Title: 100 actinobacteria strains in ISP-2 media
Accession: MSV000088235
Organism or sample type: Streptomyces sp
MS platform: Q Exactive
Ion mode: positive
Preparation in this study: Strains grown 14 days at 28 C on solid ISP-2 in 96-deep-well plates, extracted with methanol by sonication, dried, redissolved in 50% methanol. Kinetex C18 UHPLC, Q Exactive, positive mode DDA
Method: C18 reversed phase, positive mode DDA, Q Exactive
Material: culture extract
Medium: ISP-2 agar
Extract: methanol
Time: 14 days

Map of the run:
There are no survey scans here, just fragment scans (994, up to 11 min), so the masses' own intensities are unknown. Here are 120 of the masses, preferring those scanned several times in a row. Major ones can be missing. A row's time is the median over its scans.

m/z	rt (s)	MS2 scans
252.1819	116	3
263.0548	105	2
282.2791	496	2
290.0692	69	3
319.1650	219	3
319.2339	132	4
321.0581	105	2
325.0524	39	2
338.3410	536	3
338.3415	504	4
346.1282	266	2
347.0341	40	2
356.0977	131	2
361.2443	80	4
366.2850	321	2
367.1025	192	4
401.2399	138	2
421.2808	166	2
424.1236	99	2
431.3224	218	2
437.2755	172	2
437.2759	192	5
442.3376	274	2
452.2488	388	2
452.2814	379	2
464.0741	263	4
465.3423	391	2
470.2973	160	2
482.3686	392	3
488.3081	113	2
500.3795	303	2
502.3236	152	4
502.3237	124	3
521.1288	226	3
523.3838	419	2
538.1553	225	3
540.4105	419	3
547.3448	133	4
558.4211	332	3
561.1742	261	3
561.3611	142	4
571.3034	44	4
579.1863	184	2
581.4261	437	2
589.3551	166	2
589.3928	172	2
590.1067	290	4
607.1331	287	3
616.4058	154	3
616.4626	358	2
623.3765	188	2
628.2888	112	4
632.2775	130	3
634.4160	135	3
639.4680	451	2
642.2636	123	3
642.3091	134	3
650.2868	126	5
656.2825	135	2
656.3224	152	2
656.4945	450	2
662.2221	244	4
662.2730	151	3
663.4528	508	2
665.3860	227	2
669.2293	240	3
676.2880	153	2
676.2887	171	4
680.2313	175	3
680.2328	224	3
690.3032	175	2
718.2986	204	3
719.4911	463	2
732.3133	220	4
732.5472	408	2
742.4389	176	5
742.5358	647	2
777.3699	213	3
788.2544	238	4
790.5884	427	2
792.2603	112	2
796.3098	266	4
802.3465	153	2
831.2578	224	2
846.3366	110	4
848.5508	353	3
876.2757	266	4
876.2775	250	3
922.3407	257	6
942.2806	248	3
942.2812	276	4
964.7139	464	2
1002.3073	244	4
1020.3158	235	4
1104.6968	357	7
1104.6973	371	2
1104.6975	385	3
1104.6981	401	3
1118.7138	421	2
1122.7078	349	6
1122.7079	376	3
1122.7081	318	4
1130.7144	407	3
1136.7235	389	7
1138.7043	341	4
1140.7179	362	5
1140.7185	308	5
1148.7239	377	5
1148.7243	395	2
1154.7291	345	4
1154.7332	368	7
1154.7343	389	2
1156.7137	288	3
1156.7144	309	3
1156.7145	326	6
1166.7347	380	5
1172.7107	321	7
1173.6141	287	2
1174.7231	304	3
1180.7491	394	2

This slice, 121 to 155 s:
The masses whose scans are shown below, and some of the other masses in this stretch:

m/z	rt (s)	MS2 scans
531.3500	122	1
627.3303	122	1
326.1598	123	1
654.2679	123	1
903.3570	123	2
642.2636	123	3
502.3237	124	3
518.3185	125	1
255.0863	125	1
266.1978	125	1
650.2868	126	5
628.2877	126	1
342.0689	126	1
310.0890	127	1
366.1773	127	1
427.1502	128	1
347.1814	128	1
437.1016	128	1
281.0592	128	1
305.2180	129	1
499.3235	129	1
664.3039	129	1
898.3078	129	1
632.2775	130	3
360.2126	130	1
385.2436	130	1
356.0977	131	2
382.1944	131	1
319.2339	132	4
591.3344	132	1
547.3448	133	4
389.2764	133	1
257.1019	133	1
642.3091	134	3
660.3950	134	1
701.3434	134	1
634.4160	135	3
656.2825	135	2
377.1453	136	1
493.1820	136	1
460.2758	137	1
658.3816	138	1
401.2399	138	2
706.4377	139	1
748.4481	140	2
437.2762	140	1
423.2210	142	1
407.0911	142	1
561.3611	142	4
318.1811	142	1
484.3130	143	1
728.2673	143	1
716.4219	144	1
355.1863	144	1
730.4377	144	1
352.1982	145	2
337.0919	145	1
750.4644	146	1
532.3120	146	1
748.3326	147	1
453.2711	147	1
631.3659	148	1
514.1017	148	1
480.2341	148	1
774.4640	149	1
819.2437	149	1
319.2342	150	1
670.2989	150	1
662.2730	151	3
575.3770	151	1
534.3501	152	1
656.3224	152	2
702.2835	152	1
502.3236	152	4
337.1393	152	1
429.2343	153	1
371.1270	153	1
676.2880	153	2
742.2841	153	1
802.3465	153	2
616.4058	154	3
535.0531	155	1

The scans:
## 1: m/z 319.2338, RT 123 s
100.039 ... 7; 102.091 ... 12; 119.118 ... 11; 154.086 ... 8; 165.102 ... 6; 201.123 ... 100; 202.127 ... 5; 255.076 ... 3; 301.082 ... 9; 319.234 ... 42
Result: Likely formula C14H30N4O4 ([M+H]+, ion C14H31N4O4+).
Fragment ions: 319.234 = C14H31N4O4+ precursor; 201.123 = C9H17N2O3+ loss of C5H14N2O; 165.102 = C9H13N2O+; 154.086 = C8H12NO2+; 119.118 = C5H15N2O+; 102.091 = C5H12NO+; 100.039 = C4H6NO2+
Candidates for C14H30N4O4 [M+H]+, with the chance of each: NCCCCCN(O)C(=O)CCC(=O)NCCCCCNO (in silico), p=15%; NCCCCCN(O)C(=O)CCC(=O)N(O)CCCCCN (in silico), p=6%; something else, p=79%

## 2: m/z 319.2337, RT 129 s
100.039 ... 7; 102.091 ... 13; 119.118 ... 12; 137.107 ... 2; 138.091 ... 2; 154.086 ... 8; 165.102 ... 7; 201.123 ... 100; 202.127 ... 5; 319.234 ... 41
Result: Ion formula C14H31N4O4+; adduct and structure open. Possibly formed in the source.
Fragment ions: 319.234 = C14H31N4O4+ precursor; 201.123 = C9H17N2O3+ loss of C5H14N2O; 165.102 = C9H13N2O+; 154.086 = C8H12NO2+; 119.118 = C5H15N2O+; 102.091 = C5H12NO+; 100.039 = C4H6NO2+

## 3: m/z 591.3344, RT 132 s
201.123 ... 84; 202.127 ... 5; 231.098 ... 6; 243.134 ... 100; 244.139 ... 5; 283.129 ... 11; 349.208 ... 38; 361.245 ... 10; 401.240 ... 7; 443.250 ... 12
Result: Likely formula C25H46N6O10 ([M+H]+, ion C25H47N6O10+).
Fragment ions: 443.250 = C20H35N4O7+ loss of C5H12N2O3; 401.240 = C18H33N4O6+ loss of C7H14N2O4; 361.245 = C16H33N4O5+; 349.208 = C14H29N4O6+; 243.134 = C11H19N2O4+; 231.098 = C9H15N2O5+; 201.123 = C9H17N2O3+

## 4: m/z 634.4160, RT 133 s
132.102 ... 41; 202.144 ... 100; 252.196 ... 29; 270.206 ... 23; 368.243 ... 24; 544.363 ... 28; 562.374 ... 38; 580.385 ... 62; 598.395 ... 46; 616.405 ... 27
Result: Likely formula C32H59NO11 ([M+H]+, ion C32H60NO11+).
Fragment ions: 616.405 = C32H58NO10+ loss of H2O; 598.395 = C32H56NO9+ loss of 2 H2O; 580.385 = C32H54NO8+ loss of 3 H2O; 562.374 = C32H52NO7+; 544.363 = C32H50NO6+; 368.243 = C20H34NO5+; 270.206 = C15H28NO3+; 252.196 = C15H26NO2+; 202.144 = C10H20NO3+; 132.102 = C6H14NO2+
Candidates for C32H59NO11 [M+H]+, with the chance of each: CCC(=O)CC(O)CC(O)CC(O)C=CCC(O)CC(O)CC(O)CC(O)C=CCC(O)CC(O)CCCNC(=O)C(C)C (in silico), p=8%; C=CCC(O)C(C)C(=O)CC(O)CC(O)CC(O)C=CCC(O)CC(O)CC(O)CC(O)C=CCC(O)CC(O)CCCN, p=6%; something else, p=86%

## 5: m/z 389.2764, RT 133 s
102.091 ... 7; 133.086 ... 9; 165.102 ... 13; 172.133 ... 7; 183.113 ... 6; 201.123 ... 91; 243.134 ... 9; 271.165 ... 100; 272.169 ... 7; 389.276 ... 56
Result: Likely formula C18H36N4O5 ([M+H]+, ion C18H37N4O5+).
Fragment ions: 389.276 = C18H37N4O5+ precursor; 271.165 = C13H23N2O4+ loss of C5H14N2O; 243.134 = C11H19N2O4+ loss of C7H18N2O; 201.123 = C9H17N2O3+ loss of C9H20N2O2; 183.113 = C9H15N2O2+; 172.133 = C9H18NO2+; 165.102 = C9H13N2O+; 102.091 = C5H12NO+
Candidates for C18H36N4O5 [M+H]+, with the chance of each: CCCC(=O)N(O)CCCCCNC(=O)CCC(=O)N(O)CCCCCN, p=52%; something else, p=48%

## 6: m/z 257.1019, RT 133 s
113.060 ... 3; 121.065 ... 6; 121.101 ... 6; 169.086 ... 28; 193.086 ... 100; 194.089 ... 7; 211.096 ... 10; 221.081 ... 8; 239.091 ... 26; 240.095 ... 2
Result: Likely formula C12H16O6 ([M+H]+, ion C12H17O6+).
Fragment ions: 239.091 = C12H15O5+ loss of H2O; 221.081 = C12H13O4+ loss of 2 H2O; 211.096 = C11H15O4+ loss of CH2O2; 193.086 = C11H13O3+ loss of CH2O2 + H2O; 169.086 = C9H13O3+ loss of C3H4O3; 121.101 = C9H13+ loss of C3H4O6; 121.065 = C8H9O+ loss of C4H8O5
Candidates for C12H16O6 [M+H]+, with the chance of each: CC1(C)CC(=O)C(C(CC(=O)O)C(=O)O)=C(O)C1, p=32%; 2-[4-(1-carboxyethyl)-2,5-dioxocyclohexyl]propanoic acid, CC(C(=O)O)C1CC(=O)C(C(C)C(=O)O)CC1=O, p=5%; Paralactonic acid D, CC1C=C(CCC(=O)O)C(=O)OC1CCC(=O)O, p=4%; 2,4-diacetyl-2,4-dimethylcyclobutane-1,3-dicarboxylic acid, CC(=O)C1(C)C(C(=O)O)C(C)(C(C)=O)C1C(=O)O, p=4%; something else, p=55%

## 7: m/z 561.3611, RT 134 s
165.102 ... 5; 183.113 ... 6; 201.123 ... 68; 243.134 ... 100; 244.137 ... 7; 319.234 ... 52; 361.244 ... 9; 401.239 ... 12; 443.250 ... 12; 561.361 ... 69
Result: Level 2: deferoxamine | C25H48N6O8 | [M+H]+ | CC(=O)N(O)CCCCCNC(=O)CCC(=O)N(O)CCCCCNC(=O)CCC(=O)N(O)CCCCCN.
Fragment ions: 561.361 = C25H49N6O8+ precursor; 443.250 = C20H35N4O7+ loss of C5H14N2O; 401.239 = C18H33N4O6+ loss of C7H16N2O2; 361.244 = C16H33N4O5+; 319.234 = C14H31N4O4+ (*N(O)CCCCCNC(=O)CCC(=O)N(O)CCCCCN); 243.134 = C11H19N2O4+ (*C(=O)CCC(=O)NCCCCCN(O)C(C)=O); 201.123 = C9H17N2O3+; 183.113 = C9H15N2O2+; 165.102 = C9H13N2O+

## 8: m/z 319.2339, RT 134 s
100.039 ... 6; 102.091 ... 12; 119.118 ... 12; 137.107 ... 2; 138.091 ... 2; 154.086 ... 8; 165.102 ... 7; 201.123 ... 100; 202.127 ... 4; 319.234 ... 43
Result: Ion formula C14H31N4O4+; adduct and structure open. Possibly formed in the source.
Fragment ions: 319.234 = C14H31N4O4+ precursor; 201.123 = C9H17N2O3+ loss of C5H14N2O; 165.102 = C9H13N2O+; 154.086 = C8H12NO2+; 119.118 = C5H15N2O+; 102.091 = C5H12NO+; 100.039 = C4H6NO2+

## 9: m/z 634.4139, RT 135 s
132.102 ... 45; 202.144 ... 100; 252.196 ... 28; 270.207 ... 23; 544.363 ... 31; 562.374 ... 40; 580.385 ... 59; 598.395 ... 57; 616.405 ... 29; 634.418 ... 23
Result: Likely formula C32H59NO11 ([M+H]+, ion C32H60NO11+).
Fragment ions: 634.418 = C32H60NO11+ precursor; 616.405 = C32H58NO10+ loss of H2O; 598.395 = C32H56NO9+ loss of 2 H2O; 580.385 = C32H54NO8+ loss of 3 H2O; 562.374 = C32H52NO7+; 544.363 = C32H50NO6+; 270.207 = C15H28NO3+; 252.196 = C15H26NO2+; 202.144 = C10H20NO3+; 132.102 = C6H14NO2+
Candidates for C32H59NO11 [M+H]+, with the chance of each: CCC(=O)CC(O)CC(O)CC(O)C=CCC(O)CC(O)CC(O)CC(O)C=CCC(O)CC(O)CCCNC(=O)C(C)C (in silico), p=8%; C=CCC(O)C(C)C(=O)CC(O)CC(O)CC(O)C=CCC(O)CC(O)CC(O)CC(O)C=CCC(O)CC(O)CCCN, p=6%; something else, p=86%

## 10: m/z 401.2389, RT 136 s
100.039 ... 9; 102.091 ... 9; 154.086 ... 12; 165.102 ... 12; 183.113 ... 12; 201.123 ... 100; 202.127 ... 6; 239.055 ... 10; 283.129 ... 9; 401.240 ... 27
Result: Formula C18H32N4O6, ion [M+H]+. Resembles Bisucaberin (O=C1CCC(=O)N(O)CCCCCNC(=O)CCC(=O)N(O)CCCCCN1) but not peak for peak; possibly an isomer.
Fragment ions: 401.240 = C18H33N4O6+ precursor; 283.129 = C13H19N2O5+ loss of C5H14N2O; 201.123 = C9H17N2O3+; 183.113 = C9H15N2O2+; 165.102 = C9H13N2O+; 154.086 = C8H12NO2+; 100.039 = C4H6NO2+

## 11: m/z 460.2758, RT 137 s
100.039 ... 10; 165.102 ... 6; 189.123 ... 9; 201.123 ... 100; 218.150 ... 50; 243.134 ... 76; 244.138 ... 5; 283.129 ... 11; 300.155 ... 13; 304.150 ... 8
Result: Likely formula C20H37N5O7 ([M+H]+, ion C20H38N5O7+).
Fragment ions: 304.150 = C12H22N3O6+ loss of C8H16N2O; 300.155 = C13H22N3O5+ loss of C7H16N2O2; 283.129 = C13H19N2O5+ loss of C7H19N3O2; 243.134 = C11H19N2O4+; 218.150 = C9H20N3O3+; 201.123 = C9H17N2O3+; 189.123 = C8H17N2O3+; 165.102 = C9H13N2O+; 100.039 = C4H6NO2+
Candidates for C20H37N5O7 [M+H]+, with the chance of each: CC(=O)N(O)CCCCCNC(=O)CCC(=O)N(O)CCCCCNC(=O)CCC(N)=O (in silico), p=18%; something else, p=82%

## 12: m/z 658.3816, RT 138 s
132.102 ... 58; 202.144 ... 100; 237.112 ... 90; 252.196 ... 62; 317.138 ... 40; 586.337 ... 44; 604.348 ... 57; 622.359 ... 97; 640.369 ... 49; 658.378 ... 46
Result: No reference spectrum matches. Ranked ion formulas (unconfirmed): C33H56NO12+ 0.58. Under C33H56NO12+: fragments: 640.369 C33H54NO11+, 622.359 C33H52NO10+, 604.348 C33H50NO9+, 586.337 C33H48NO8+, 317.138 C18H21O5+, 252.196 C15H26NO2+, 237.112 C13H17O4+, 202.144 C10H20NO3+, 132.102 C6H14NO2+. Precursor loses 2 H2O to 622.359, 3 H2O to 604.348.

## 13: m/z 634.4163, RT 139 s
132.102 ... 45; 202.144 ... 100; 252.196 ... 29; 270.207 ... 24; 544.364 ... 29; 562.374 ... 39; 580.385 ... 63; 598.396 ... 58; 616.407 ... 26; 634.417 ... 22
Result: Likely formula C32H59NO11 ([M+H]+, ion C32H60NO11+).
Fragment ions: 634.417 = C32H60NO11+ precursor; 616.407 = C32H58NO10+ loss of H2O; 598.396 = C32H56NO9+ loss of 2 H2O; 580.385 = C32H54NO8+ loss of 3 H2O; 562.374 = C32H52NO7+; 544.364 = C32H50NO6+; 270.207 = C15H28NO3+; 252.196 = C15H26NO2+; 202.144 = C10H20NO3+; 132.102 = C6H14NO2+
Candidates for C32H59NO11 [M+H]+, with the chance of each: CCC(=O)CC(O)CC(O)CC(O)C=CCC(O)CC(O)CC(O)CC(O)C=CCC(O)CC(O)CCCNC(=O)C(C)C (in silico), p=8%; C=CCC(O)C(C)C(=O)CC(O)CC(O)CC(O)C=CCC(O)CC(O)CC(O)CC(O)C=CCC(O)CC(O)CCCN, p=6%; something else, p=86%

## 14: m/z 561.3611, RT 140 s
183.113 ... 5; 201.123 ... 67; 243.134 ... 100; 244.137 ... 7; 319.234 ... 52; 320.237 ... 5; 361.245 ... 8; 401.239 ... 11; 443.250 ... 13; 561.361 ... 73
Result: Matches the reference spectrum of deferoxamine. Formula C25H48N6O8, ion [M+H]+, structure CC(=O)N(O)CCCCCNC(=O)CCC(=O)N(O)CCCCCNC(=O)CCC(=O)N(O)CCCCCN. Stereochemistry is not determined.
Fragment ions: 561.361 = C25H49N6O8+ precursor; 443.250 = C20H35N4O7+ loss of C5H14N2O; 401.239 = C18H33N4O6+ loss of C7H16N2O2; 361.245 = C16H33N4O5+; 319.234 = C14H31N4O4+ (*N(O)CCCCCNC(=O)CCC(=O)N(O)CCCCCN); 243.134 = C11H19N2O4+ (*C(=O)CCC(=O)NCCCCCN(O)C(C)=O); 201.123 = C9H17N2O3+; 183.113 = C9H15N2O2+

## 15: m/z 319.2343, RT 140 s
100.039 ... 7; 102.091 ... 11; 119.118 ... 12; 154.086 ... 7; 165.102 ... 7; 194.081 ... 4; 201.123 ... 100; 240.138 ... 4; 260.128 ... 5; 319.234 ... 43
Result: Ion formula C14H31N4O4+; adduct and structure open. Possibly formed in the source.
Fragment ions: 319.234 = C14H31N4O4+ precursor; 201.123 = C9H17N2O3+ loss of C5H14N2O; 165.102 = C9H13N2O+; 154.086 = C8H12NO2+; 119.118 = C5H15N2O+; 102.091 = C5H12NO+; 100.039 = C4H6NO2+

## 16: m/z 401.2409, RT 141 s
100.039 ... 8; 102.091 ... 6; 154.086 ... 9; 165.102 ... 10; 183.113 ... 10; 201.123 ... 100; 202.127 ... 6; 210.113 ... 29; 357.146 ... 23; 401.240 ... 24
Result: C18H32N4O6, [M+H]+: Bisucaberin or an isomer (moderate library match). O=C1CCC(=O)N(O)CCCCCNC(=O)CCC(=O)N(O)CCCCCN1.
Fragment ions: 401.240 = C18H33N4O6+ precursor; 201.123 = C9H17N2O3+; 183.113 = C9H15N2O2+; 165.102 = C9H13N2O+; 154.086 = C8H12NO2+; 100.039 = C4H6NO2+

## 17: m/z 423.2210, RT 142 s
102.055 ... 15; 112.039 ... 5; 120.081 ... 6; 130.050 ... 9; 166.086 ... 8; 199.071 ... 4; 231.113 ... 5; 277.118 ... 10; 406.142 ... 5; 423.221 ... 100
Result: Elutes with scan 10, and the two masses fit one molecule, C18H32N4O6, as [M+H]+ there and [M+Na]+ here. [M+Na]+ of C18H32N4O6, probably Bisucaberin, O=C1CCC(=O)N(O)CCCCCNC(=O)CCC(=O)N(O)CCCCCN1. Likely class: Macrolactams. This ion alone may not settle the call.
Fragment ions: 423.221 = C18H32N4NaO6+ precursor; 231.113 = C13H15N2O2+; 199.071 = C8H11N2O4+; 166.086 = C9H12NO2+; 130.050 = C5H8NO3+; 120.081 = C8H10N+; 112.039 = C5H6NO2+; 102.055 = C4H8NO2+

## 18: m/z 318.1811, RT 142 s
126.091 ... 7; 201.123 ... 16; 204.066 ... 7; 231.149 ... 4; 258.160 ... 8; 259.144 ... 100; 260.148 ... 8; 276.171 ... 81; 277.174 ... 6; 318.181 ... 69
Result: Likely formula C17H23N3O3 ([M+H]+, ion C17H24N3O3+).
Fragment ions: 318.181 = C17H24N3O3+ precursor; 276.171 = C15H22N3O2+ loss of C2H2O; 259.144 = C15H19N2O2+ loss of C2H5NO; 258.160 = C15H20N3O+ loss of C2H4O2; 231.149 = C14H19N2O+ loss of C3H5NO2; 204.066 = C11H10NO3+ loss of C6H14N2; 201.123 = C9H17N2O3+ loss of C8H7N; 126.091 = C7H12NO+ loss of C10H12N2O2
Candidates for C17H23N3O3 [M+H]+, with the chance of each: CC(=O)NCCCCC1NC(=O)C(Cc2ccccc2)NC1=O (in silico), p=17%; something else, p=83%

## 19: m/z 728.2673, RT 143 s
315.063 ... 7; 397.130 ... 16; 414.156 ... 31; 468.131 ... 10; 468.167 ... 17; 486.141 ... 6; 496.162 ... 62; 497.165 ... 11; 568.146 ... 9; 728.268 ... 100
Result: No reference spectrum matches. Formula: undetermined.

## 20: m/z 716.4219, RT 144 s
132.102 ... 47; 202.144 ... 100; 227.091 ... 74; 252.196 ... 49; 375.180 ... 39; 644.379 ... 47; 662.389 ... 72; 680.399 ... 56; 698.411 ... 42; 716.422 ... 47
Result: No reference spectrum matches. Ranked ion formulas (unconfirmed): C36H62NO13+ 0.79. Under C36H62NO13+: assigned ions: 698.411 C36H60NO12+, 680.399 C36H58NO11+, 662.389 C36H56NO10+, 644.379 C36H54NO9+, 375.180 C21H27O6+, 252.196 C15H26NO2+, 227.091 C11H15O5+, 202.144 C10H20NO3+, 132.102 C6H14NO2+. Precursor loses H2O to 698.411, 2 H2O to 680.399, 3 H2O to 662.389.

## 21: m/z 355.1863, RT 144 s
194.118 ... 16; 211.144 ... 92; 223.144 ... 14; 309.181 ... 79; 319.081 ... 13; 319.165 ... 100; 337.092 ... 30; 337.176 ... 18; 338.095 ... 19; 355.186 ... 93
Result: Likely formula C17H26N2O6 ([M+H]+, ion C17H27N2O6+).
Fragment ions: 355.186 = C17H27N2O6+ precursor; 337.176 = C17H25N2O5+ loss of H2O; 319.165 = C17H23N2O4+ loss of 2 H2O; 309.181 = C16H25N2O4+ loss of CH2O2; 223.144 = C12H19N2O2+ loss of C5H8O4; 211.144 = C11H19N2O2+ loss of C6H8O4; 194.118 = C11H16NO2+ loss of C6H11NO4
Candidates for C17H26N2O6 [M+H]+, with the chance of each: CC(C)CC1C(=O)N2CCCC2C2(O)OC(C(=O)O)(C(C)C)C(=O)N12, p=43%; CC(C)(CO)C(O)C(=O)NCCC(=O)NCCc1ccc(O)c(O)c1, p=3%; something else, p=54%

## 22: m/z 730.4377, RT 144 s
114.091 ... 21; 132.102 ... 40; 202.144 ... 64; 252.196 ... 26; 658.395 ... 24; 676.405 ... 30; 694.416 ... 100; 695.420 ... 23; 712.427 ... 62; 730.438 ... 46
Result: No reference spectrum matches. Ranked ion formulas (unconfirmed): C37H64NO13+ 0.85. Under C37H64NO13+: assigned ions: 712.427 C37H62NO12+, 694.416 C37H60NO11+, 676.405 C37H58NO10+, 658.395 C37H56NO9+, 252.196 C15H26NO2+, 202.144 C10H20NO3+, 132.102 C6H14NO2+, 114.091 C6H12NO+. Precursor loses H2O to 712.427, 2 H2O to 694.416, 3 H2O to 676.405.

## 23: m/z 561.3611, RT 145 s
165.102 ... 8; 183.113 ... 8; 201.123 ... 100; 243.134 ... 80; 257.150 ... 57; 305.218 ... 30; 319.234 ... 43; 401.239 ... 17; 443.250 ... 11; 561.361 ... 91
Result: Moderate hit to deferoxamine, CC(=O)N(O)CCCCCNC(=O)CCC(=O)N(O)CCCCCNC(=O)CCC(=O)N(O)CCCCCN; C25H48N6O8 as [M+H]+. The formula is firmer than the structure.
Fragment ions: 561.361 = C25H49N6O8+ precursor; 443.250 = C20H35N4O7+ loss of C5H14N2O; 401.239 = C18H33N4O6+ loss of C7H16N2O2; 319.234 = C14H31N4O4+; 243.134 = C11H19N2O4+; 201.123 = C9H17N2O3+; 183.113 = C9H15N2O2+; 165.102 = C9H13N2O+

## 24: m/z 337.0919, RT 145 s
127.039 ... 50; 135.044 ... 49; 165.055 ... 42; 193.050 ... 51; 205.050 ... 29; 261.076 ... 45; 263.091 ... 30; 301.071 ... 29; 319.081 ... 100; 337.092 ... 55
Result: Ion formula C16H17O8+; adduct and structure open.
Fragment ions: 337.092 = C16H17O8+ precursor; 319.081 = C16H15O7+ loss of H2O; 301.071 = C16H13O6+ loss of 2 H2O; 263.091 = C14H15O5+ loss of C2H2O3; 261.076 = C14H13O5+ loss of C2H4O3; 205.050 = C11H9O4+ loss of C5H8O4; 193.050 = C10H9O4+ loss of C6H8O4; 165.055 = C9H9O3+ loss of C7H8O5; 135.044 = C8H7O2+; 127.039 = C6H7O3+

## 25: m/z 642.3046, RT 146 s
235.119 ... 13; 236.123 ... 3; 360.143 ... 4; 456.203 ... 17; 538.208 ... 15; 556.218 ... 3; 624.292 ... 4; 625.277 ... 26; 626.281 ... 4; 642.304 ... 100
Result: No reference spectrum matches. Formula: undetermined. Precursor loses NH3 to 625.277, H2O to 624.292.

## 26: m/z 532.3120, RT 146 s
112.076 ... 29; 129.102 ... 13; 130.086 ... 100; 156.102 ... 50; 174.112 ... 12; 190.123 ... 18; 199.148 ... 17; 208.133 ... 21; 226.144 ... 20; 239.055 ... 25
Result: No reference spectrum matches. Formula: undetermined. Fragments with one fitting formula: 156.102 C8H14NO2+, 130.086 C6H12NO2+, 129.102 C6H13N2O+, 112.076 C6H10NO+.

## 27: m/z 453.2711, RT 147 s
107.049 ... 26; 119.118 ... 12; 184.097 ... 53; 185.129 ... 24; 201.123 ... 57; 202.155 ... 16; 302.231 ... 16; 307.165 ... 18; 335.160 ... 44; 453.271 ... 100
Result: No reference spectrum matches. Ranked ion formulas (unconfirmed): C22H37N4O6+ 0.21. Fragments with one fitting formula: 119.118 C5H15N2O+, 107.049 C7H7O+.

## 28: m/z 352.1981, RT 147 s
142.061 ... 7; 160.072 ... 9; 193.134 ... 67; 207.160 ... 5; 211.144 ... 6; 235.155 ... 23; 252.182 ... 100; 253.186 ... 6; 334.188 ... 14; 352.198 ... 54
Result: Best ion formula, uncertain: C16H26N5O4+.
Fragment ions: 352.198 = C16H26N5O4+ precursor; 334.188 = C16H24N5O3+ loss of H2O; 252.182 = C12H22N5O+ loss of C4H4O3; 235.155 = C12H19N4O+ loss of C4H7NO3; 211.144 = C11H19N2O2+ loss of C5H7N3O2; 207.160 = C11H19N4+ loss of C5H7NO4; 193.134 = C11H17N2O+ loss of C5H9N3O3; 160.072 = C5H10N3O3+ loss of C11H16N2O; 142.061 = C5H8N3O2+

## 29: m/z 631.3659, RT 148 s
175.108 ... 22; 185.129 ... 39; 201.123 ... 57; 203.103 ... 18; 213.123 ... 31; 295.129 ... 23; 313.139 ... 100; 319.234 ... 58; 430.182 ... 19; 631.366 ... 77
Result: Best ion formula, uncertain: C28H51N6O10+. This ion alone may not settle the call.
Fragment ions: 631.366 = C28H51N6O10+ precursor; 430.182 = C18H28N3O9+; 319.234 = C14H31N4O4+; 213.123 = C10H17N2O3+; 203.103 = C8H15N2O4+; 201.123 = C9H17N2O3+; 185.129 = C9H17N2O2+; 175.108 = C7H15N2O3+

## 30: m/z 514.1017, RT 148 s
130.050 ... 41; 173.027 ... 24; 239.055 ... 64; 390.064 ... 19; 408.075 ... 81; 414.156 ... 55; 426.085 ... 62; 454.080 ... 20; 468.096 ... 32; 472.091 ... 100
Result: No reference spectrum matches. Ranked ion formulas (unconfirmed): C21H24NO12S+ 0.86. Top candidate: [M+H]+ of C21H23NO12S. Under C21H24NO12S+: assigned ions: 472.091 C19H22NO11S+, 468.096 C20H22NO10S+, 454.080 C19H20NO10S+, 426.085 C18H20NO9S+, 408.075 C18H18NO8S+, 390.064 C18H16NO7S+, 239.055 C11H11O6+, 173.027 C7H9O3S+, 130.050 C5H8NO3+. Precursor loses C2H2O to 472.091, CH2O2 to 468.096, C2H4O2 to 454.080.

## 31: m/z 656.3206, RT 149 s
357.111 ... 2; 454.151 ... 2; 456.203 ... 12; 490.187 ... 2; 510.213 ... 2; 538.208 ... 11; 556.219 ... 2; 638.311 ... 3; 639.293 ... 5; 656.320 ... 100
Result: Formula only (level 4): C32H42FN7O7, [M+H]+.
Fragment ions: 656.320 = C32H43FN7O7+ precursor; 639.293 = C32H40FN6O7+ loss of NH3; 638.311 = C32H41FN7O6+ loss of H2O; 556.219 = C27H31FN5O7+ loss of C5H12N2; 538.208 = C27H29FN5O6+ loss of C5H14N2O; 490.187 = C28H28NO7+ loss of C4H15FN6; 454.151 = C22H21FN5O5+

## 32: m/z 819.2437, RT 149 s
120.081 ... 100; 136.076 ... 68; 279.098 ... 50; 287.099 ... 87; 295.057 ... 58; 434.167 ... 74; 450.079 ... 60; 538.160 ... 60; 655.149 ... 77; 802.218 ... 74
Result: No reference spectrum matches. Formula: undetermined. Precursor loses NH3 to 802.218. Fragments with one fitting formula: 136.076 C8H10NO+, 120.081 C8H10N+. Commonly read as 136.076 (tyrosine immonium), 120.081 (phenylalanine immonium), though other structures fit.

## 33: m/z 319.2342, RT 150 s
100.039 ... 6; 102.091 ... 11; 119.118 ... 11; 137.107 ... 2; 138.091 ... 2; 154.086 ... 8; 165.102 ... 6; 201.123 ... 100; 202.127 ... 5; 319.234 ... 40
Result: Likely formula C14H30N4O4 ([M+H]+, ion C14H31N4O4+).
Fragment ions: 319.234 = C14H31N4O4+ precursor; 201.123 = C9H17N2O3+ loss of C5H14N2O; 165.102 = C9H13N2O+; 154.086 = C8H12NO2+; 119.118 = C5H15N2O+; 102.091 = C5H12NO+; 100.039 = C4H6NO2+
Candidates for C14H30N4O4 [M+H]+, with the chance of each: NCCCCCN(O)C(=O)CCC(=O)NCCCCCNO (in silico), p=15%; NCCCCCN(O)C(=O)CCC(=O)N(O)CCCCCN (in silico), p=6%; something else, p=79%

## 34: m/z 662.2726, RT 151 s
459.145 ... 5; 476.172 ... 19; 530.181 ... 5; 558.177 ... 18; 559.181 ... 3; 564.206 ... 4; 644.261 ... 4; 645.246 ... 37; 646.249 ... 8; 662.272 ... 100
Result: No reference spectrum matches. Ranked ion formulas (unconfirmed): C35H40N3O10+ 0.21. Precursor loses NH3 to 645.246, H2O to 644.261.

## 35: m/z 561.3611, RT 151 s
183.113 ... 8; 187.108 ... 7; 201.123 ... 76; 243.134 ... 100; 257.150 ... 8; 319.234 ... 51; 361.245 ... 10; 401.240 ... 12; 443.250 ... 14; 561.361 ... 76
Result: C25H48N6O8, seen as [M+H]+. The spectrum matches deferoxamine, CC(=O)N(O)CCCCCNC(=O)CCC(=O)N(O)CCCCCNC(=O)CCC(=O)N(O)CCCCCN (MSI level 2).
Fragment ions: 561.361 = C25H49N6O8+ precursor; 443.250 = C20H35N4O7+ loss of C5H14N2O; 401.240 = C18H33N4O6+ loss of C7H16N2O2; 361.245 = C16H33N4O5+; 319.234 = C14H31N4O4+ (*N(O)CCCCCNC(=O)CCC(=O)N(O)CCCCCN); 243.134 = C11H19N2O4+ (*C(=O)CCC(=O)NCCCCCN(O)C(C)=O); 201.123 = C9H17N2O3+; 183.113 = C9H15N2O2+

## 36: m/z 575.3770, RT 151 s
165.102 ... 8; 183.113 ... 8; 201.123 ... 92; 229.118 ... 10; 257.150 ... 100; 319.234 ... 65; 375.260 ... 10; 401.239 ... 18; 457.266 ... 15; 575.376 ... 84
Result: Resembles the [M+H]+ spectrum of deferoxamine (CC(=O)N(O)CCCCCNC(=O)CCC(=O)N(O)CCCCCNC(=O)CCC(=O)N(O)CCCCCN, m/z 561.3606); the precursor differs by +CH2. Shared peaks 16, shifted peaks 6. Ion C26H51N6O8+, neutral C26H50N6O8. Reads as one more CH2 (methylated form or homolog). The formula is firmer than the structure.
Fragment ions: 575.376 = C26H51N6O8+ precursor; 457.266 = C21H37N4O7+ loss of C5H14N2O; 401.239 = C18H33N4O6+ loss of C8H18N2O2; 375.260 = C17H35N4O5+; 319.234 = C14H31N4O4+; 257.150 = C12H21N2O4+; 201.123 = C9H17N2O3+; 183.113 = C9H15N2O2+; 165.102 = C9H13N2O+

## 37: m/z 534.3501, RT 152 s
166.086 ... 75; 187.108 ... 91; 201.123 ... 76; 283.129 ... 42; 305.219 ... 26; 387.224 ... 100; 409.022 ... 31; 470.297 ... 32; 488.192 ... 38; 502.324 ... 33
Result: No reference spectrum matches. Formula: undetermined. Precursor loses CH4O to 502.324.

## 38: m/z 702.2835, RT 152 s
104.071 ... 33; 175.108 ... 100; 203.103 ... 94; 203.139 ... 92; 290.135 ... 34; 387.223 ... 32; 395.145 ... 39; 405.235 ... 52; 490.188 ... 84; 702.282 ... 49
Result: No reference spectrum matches. Formula: undetermined. Fragments with one fitting formula: 104.071 C4H10NO2+.

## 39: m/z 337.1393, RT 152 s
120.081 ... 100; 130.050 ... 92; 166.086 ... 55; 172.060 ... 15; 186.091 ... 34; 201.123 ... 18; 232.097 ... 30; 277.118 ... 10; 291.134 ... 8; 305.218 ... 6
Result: Likely formula C16H20N2O6 ([M+H]+, ion C16H21N2O6+). Likely class: Carboxylic acids and derivatives.
Fragment ions: 291.134 = C15H19N2O4+ loss of CH2O2; 277.118 = C14H17N2O4+ loss of C2H4O2; 232.097 = C13H14NO3+ loss of C3H7NO3; 201.123 = C9H17N2O3+ loss of C7H4O3; 186.091 = C12H12NO+ loss of C4H9NO5; 172.060 = C7H10NO4+ loss of C9H11NO2; 166.086 = C9H12NO2+ loss of C7H9NO4; 130.050 = C5H8NO3+; 120.081 = C8H10N+
Candidates for C16H20N2O6 [M+H]+, with the chance of each: CC(=O)NC(CCC(=O)NC(Cc1ccccc1)C(=O)O)C(=O)O (in silico), p=19%; something else, p=81%

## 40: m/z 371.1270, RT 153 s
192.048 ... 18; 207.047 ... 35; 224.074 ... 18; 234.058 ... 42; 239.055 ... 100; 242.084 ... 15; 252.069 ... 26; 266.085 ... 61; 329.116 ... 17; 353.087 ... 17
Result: Likely formula C16H22N2O6S ([M+H]+, ion C16H23N2O6S+).
Fragment ions: 329.116 = C14H21N2O5S+ loss of C2H2O; 266.085 = C13H16NO3S+ loss of C3H7NO3; 252.069 = C12H14NO3S+ loss of C4H9NO3; 242.084 = C11H16NO3S+ loss of C5H7NO3; 239.055 = C11H11O6+ loss of C5H12N2S; 234.058 = C12H12NO2S+ loss of C4H11NO4; 224.074 = C11H14NO2S+ loss of C5H9NO4; 207.047 = C11H11O2S+ loss of C5H12N2O4; 192.048 = C10H10NOS+ loss of C6H13NO5

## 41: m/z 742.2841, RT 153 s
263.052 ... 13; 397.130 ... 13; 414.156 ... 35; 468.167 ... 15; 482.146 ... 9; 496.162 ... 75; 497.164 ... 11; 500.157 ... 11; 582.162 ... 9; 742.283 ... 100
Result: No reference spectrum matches. Ranked ion formulas (unconfirmed): C39H45NNaO12+ 0.34.

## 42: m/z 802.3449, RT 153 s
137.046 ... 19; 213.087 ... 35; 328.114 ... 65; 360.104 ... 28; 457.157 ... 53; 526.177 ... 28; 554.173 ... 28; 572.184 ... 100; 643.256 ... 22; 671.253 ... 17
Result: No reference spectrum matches. Formula: undetermined. Fragments with one fitting formula: 137.046 C5H5N4O+.

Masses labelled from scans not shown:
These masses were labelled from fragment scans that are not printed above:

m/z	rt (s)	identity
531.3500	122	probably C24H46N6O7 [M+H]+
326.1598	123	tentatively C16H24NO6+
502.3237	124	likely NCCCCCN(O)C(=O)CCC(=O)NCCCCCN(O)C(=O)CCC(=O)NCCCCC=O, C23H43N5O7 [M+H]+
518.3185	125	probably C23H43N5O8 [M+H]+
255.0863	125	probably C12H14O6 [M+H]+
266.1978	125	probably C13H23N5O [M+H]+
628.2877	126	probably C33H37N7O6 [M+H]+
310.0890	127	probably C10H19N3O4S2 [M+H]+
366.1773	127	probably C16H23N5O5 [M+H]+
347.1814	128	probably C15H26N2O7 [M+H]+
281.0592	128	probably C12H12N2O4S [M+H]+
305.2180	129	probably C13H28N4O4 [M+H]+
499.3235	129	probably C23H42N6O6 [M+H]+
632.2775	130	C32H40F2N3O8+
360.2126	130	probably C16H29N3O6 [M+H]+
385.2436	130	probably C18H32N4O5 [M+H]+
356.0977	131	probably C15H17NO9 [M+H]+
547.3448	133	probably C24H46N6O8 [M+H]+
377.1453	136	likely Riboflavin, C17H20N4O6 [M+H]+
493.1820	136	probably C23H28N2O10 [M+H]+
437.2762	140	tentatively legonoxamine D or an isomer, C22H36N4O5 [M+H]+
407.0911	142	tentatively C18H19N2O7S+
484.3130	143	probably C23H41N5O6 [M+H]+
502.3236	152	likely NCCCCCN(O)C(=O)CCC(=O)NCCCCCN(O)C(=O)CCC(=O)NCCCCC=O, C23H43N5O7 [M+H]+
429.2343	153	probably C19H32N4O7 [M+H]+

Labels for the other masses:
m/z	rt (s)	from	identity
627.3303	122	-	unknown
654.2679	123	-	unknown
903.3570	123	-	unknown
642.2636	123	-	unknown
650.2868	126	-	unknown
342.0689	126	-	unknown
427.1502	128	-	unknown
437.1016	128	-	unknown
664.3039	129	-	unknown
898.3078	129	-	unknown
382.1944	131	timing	probably [M+Na]+ of the molecule that gives 360.2126 (C16H29N3O6)
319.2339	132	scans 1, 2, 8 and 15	probably C14H30N4O4 [M+H]+
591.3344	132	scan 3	probably C25H46N6O10 [M+H]+
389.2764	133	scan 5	probably C18H36N4O5 [M+H]+
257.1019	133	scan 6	probably C12H16O6 [M+H]+
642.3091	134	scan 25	unknown
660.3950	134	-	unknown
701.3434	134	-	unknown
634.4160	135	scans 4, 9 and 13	probably C32H59NO11 [M+H]+
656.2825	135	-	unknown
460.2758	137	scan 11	probably C20H37N5O7 [M+H]+
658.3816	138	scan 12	unknown
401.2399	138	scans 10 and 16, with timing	probably [M+H]+ of the molecule that gives 423.2210 (likely Bisucaberin)
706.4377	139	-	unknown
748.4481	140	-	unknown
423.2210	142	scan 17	likely Bisucaberin, C18H32N4O6 [M+Na]+
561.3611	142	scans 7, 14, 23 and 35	putatively deferoxamine, C25H48N6O8 [M+H]+
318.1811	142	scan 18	probably C17H23N3O3 [M+H]+
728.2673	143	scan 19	unknown
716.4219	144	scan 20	unknown
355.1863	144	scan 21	probably C17H26N2O6 [M+H]+
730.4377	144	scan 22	unknown
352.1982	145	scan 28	tentatively C16H26N5O4+
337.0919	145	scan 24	C16H17O8+
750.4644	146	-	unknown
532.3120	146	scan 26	unknown
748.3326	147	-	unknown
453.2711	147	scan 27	unknown
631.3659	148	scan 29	tentatively C28H51N6O10+
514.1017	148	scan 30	unknown
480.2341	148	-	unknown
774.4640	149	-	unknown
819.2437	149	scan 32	unknown
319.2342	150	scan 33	probably C14H30N4O4 [M+H]+
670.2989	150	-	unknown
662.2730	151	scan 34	unknown
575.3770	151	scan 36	probably C26H50N6O8 [M+H]+
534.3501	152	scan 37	unknown
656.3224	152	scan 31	probably C32H42FN7O7 [M+H]+
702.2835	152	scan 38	unknown
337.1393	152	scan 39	probably C16H20N2O6 [M+H]+
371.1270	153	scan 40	probably C16H22N2O6S [M+H]+
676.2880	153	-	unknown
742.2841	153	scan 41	unknown
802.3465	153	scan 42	unknown
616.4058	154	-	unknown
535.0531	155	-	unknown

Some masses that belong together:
- At 130 s, 2 masses probably come from one molecule, C16H29N3O6: 360.2126 [M+H]+ and 382.1944 [M+Na]+.
- At 142 s, 2 masses probably come from one molecule, likely Bisucaberin (C18H32N4O6): 423.2210 [M+Na]+ and 401.2399 [M+H]+.